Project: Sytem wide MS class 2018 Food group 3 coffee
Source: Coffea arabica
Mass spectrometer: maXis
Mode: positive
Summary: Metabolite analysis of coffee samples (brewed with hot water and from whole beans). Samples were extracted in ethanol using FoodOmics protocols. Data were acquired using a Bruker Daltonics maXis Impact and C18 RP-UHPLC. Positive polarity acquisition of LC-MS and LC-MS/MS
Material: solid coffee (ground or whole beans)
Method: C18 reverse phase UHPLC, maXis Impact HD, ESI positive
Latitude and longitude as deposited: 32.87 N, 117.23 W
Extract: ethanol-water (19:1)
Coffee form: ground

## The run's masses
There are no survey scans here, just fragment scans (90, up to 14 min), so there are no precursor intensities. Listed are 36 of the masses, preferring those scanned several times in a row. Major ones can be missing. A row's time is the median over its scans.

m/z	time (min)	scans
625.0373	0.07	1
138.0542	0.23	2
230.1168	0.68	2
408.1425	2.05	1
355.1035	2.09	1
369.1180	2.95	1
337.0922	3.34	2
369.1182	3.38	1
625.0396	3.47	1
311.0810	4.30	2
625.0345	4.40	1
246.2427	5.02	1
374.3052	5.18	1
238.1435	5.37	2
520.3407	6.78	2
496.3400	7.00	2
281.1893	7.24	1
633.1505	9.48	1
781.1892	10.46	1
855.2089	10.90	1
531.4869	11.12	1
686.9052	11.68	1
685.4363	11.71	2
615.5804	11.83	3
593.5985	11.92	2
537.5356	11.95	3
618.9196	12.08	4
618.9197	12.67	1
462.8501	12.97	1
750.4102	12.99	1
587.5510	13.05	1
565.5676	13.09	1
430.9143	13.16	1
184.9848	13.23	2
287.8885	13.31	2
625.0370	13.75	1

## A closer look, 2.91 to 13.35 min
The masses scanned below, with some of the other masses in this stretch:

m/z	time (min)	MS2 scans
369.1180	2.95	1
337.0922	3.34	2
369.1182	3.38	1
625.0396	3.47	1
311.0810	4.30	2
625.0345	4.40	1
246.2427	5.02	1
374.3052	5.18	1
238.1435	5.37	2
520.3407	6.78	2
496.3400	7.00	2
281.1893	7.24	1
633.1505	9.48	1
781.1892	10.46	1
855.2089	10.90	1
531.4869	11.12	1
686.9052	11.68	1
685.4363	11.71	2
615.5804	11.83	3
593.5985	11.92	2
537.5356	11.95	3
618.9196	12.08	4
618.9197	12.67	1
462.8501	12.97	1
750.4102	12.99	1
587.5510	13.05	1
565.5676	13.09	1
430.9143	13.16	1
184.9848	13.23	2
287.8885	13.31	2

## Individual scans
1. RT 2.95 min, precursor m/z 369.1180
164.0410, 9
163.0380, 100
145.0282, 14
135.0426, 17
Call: Ion C17H21O9+, likely [M+H]+ of C17H20O9; structure open.
Annotated peaks:
  145.0282: C9H5O2+
  163.0380: C9H7O3+

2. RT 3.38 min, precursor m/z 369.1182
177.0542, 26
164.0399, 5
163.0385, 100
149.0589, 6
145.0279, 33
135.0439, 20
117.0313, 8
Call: Ion C17H21O9+, likely [M+H]+ of C17H20O9; structure open.
Annotated peaks:
  135.0439: C8H7O2+
  145.0279: C9H5O2+
  149.0589: C9H9O2+
  163.0385: C9H7O3+
  177.0542: C10H9O3+

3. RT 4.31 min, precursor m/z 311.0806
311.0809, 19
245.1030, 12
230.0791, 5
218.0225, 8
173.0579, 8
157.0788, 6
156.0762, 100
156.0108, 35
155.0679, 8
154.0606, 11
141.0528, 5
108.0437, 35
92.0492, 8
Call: Likely Sulfadimethoxine, COc1cc(NS(=O)(=O)c2ccc(N)cc2)nc(OC)n1 (C12H14N4O4S, [M+H]+).
Annotated peaks:
  92.0492: C6H6N+ from *c1ccc(N)cc1
  108.0437: C6H6NO+
  154.0606: C6H8N3O2+ from *Nc1cc(OC)nc(OC)n1
  156.0108: C6H6NO2S+ from *S(=O)(=O)c1ccc(N)cc1
  156.0762: C6H10N3O2+ from *Nc1cc(OC)nc(OC)n1
  218.0225: C6H8N3O4S+ from *S(=O)(=O)Nc1cc(OC)nc(OC)n1
  245.1030: C12H13N4O2+
  311.0809: C12H15N4O4S+ (precursor)
Candidates for C12H14N4O4S [M+H]+, with the chance of each:
  Sulfadimethoxine, COc1cc(NS(=O)(=O)c2ccc(N)cc2)nc(OC)n1 (0.79)
  sulphamoprine, COc1cc(OC)nc(NS(=O)(=O)c2ccc(N)cc2)n1 (0.09)
  Sulfadoxine, COc1ncnc(NS(=O)(=O)c2ccc(N)cc2)c1OC (0.05)
  something else (0.07)

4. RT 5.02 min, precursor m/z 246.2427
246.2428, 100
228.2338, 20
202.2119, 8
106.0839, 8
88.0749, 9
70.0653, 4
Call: Ion formula C14H32NO2+; adduct and structure open. This scan alone may not settle the call.

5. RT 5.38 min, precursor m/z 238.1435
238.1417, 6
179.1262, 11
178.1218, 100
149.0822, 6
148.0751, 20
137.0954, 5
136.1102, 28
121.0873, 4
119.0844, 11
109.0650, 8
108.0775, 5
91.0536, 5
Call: Ion C13H20NO3+, likely [M+H]+ of C13H19NO3; structure open.
Annotated peaks:
  91.0536: C7H7+
  109.0650: C7H9O+
  119.0844: C9H11+
  137.0954: C9H13O+
  148.0751: C9H10NO+
  178.1218: C11H16NO+
  238.1417: C13H20NO3+ (precursor)

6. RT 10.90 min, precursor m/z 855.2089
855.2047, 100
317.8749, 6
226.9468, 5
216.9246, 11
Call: Reads as siloxane background ion. This scan alone may not settle the call.

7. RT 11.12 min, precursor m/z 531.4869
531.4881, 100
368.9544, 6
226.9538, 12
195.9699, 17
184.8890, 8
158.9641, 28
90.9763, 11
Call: Ion formula C32H64N2NaO2+; adduct and structure open. Another ion of the same compound would help confirm this.

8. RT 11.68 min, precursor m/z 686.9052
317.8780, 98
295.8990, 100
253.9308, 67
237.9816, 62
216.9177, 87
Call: Reads as inorganic or metal-containing ion.

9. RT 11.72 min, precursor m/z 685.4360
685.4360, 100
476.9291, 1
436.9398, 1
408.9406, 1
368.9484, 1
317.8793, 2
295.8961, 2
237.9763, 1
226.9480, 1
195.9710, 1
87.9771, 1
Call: Ion formula C42H63NaO4P+; adduct and structure open. Another ion of the same compound would help confirm this.

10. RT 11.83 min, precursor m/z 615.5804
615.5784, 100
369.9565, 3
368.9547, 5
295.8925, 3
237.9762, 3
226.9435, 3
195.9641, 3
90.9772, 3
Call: Ion formula C38H76N2NaO2+; adduct and structure open. Another ion of the same compound would help confirm this.

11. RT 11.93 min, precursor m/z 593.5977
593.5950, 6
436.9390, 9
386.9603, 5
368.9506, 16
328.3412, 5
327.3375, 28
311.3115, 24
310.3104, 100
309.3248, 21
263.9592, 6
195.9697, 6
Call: Likely CCCCCCCCCCCCCCCCCC(=O)NCCNC(=O)CCCCCCCCCCCCCCCCC or a close isomer (C38H76N2O2, [M+H]+).
Annotated peaks:
  309.3248: C20H41N2+
  310.3104: C20H40NO+
  327.3375: C20H43N2O+
  593.5950: C38H77N2O2+ (precursor)

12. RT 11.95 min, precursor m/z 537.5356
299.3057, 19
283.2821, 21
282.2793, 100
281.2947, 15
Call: [M+H]+ of C34H68N2O2; a weak lead is N-[2-(hexadecanoylamino)ethyl]hexadecanamide, CCCCCCCCCCCCCCCC(=O)NCCNC(=O)CCCCCCCCCCCCCCC or something close to it.
Annotated peaks:
  281.2947: C18H37N2+
  282.2793: C18H36NO+
  299.3057: C18H39N2O+

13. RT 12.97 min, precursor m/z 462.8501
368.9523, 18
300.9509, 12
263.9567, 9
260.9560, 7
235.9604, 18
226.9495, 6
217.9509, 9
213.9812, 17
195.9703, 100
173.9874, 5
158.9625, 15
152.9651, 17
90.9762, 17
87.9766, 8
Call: Reads as inorganic or metal-containing ion.

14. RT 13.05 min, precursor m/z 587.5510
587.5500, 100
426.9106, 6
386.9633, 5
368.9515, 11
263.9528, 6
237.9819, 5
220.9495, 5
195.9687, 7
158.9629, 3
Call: Ion formula C36H72N2NaO2+; adduct and structure open. Another ion of the same compound would help confirm this.

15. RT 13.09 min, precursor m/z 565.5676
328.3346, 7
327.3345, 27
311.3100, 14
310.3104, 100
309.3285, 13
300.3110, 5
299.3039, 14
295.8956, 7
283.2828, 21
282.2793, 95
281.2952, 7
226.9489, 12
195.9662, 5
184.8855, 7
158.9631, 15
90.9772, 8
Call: [M+H]+ of C36H72N2O2; a weak lead is N-[2-(hexadecanoylamino)ethyl]octadecanamide, CCCCCCCCCCCCCCCCCC(=O)NCCNC(=O)CCCCCCCCCCCCCCC or something close to it.
Annotated peaks:
  281.2952: C18H37N2+
  282.2793: C18H36NO+
  299.3039: C18H39N2O+
  310.3104: C20H40NO+
  327.3345: C20H43N2O+
Candidates for C36H72N2O2 [M+H]+, with the chance of each:
  N-[2-(hexadecanoylamino)ethyl]octadecanamide, CCCCCCCCCCCCCCCCCC(=O)NCCNC(=O)CCCCCCCCCCCCCCC (0.42)
  something else (0.58)

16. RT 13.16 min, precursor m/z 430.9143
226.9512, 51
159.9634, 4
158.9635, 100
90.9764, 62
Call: Reads as salt cluster ion.

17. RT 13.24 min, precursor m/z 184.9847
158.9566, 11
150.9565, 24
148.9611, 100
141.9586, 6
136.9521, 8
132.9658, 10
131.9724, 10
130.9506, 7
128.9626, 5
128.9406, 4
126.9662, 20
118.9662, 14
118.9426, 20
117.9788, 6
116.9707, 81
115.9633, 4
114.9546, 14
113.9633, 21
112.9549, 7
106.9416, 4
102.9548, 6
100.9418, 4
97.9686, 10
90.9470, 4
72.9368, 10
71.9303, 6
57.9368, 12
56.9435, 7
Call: Reads as inorganic or metal-containing ion.

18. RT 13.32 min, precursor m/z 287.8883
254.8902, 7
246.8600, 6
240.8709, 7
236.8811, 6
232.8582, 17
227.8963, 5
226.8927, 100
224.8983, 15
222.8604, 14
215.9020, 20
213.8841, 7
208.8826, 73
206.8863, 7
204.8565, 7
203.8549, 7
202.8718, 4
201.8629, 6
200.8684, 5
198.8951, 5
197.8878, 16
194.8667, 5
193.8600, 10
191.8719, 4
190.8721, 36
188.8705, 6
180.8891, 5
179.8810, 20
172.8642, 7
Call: Reads as inorganic or metal-containing ion.

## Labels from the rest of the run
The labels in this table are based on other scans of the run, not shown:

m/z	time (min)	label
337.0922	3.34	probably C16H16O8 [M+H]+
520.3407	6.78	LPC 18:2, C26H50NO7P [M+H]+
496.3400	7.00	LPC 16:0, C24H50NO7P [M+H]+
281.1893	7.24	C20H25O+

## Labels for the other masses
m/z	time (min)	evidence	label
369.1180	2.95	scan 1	probably C17H20O9 [M+H]+
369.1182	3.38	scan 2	probably C17H20O9 [M+H]+
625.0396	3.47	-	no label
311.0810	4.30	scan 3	likely Sulfadimethoxine, C12H14N4O4S [M+H]+, often an added standard
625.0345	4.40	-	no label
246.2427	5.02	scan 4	probably C14H32NO2+
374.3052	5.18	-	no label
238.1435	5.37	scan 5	probably C13H19NO3 [M+H]+
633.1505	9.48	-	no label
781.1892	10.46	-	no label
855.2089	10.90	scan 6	probably a siloxane background ion
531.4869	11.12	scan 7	probably C32H64N2NaO2+
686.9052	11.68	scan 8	probably an inorganic or metal-containing ion
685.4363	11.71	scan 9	probably C42H63NaO4P+
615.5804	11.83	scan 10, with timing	probably [M+Na]+ of the molecule that gives 593.5985 (C38H76N2O2), usually a lab contaminant
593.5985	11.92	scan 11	likely CCCCCCCCCCCCCCCCCC(=O)NCCNC(=O)CCCCCCCCCCCCCCCCC or an isomer, C38H76N2O2 [M+H]+, usually a lab contaminant
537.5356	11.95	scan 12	tentatively N-[2-(hexadecanoylamino)ethyl]hexadecanamide or an isomer, C34H68N2O2 [M+H]+, usually a lab contaminant
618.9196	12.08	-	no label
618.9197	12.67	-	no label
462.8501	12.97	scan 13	probably an inorganic or metal-containing ion
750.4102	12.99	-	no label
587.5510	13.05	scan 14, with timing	probably [M+Na]+ of the molecule that gives 565.5676 (tentatively N-[2-(hexadecanoylamino)ethyl]octadecanamide or an isomer), usually a lab contaminant
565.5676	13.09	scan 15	tentatively N-[2-(hexadecanoylamino)ethyl]octadecanamide or an isomer, C36H72N2O2 [M+H]+, usually a lab contaminant
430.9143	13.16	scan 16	probably a salt cluster ion
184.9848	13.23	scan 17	probably an inorganic or metal-containing ion
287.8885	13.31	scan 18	probably an inorganic or metal-containing ion

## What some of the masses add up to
- At 11.92 min, 2 masses probably come from one molecule, likely CCCCCCCCCCCCCCCCCC(=O)NCCNC(=O)CCCCCCCCCCCCCCCCC or an isomer (C38H76N2O2), usually a lab contaminant: 593.5985 [M+H]+ and 615.5804 [M+Na]+.
- At 13.09 min, 2 masses probably come from one molecule, tentatively N-[2-(hexadecanoylamino)ethyl]octadecanamide or an isomer (C36H72N2O2), usually a lab contaminant: 565.5676 [M+H]+ and 587.5510 [M+Na]+.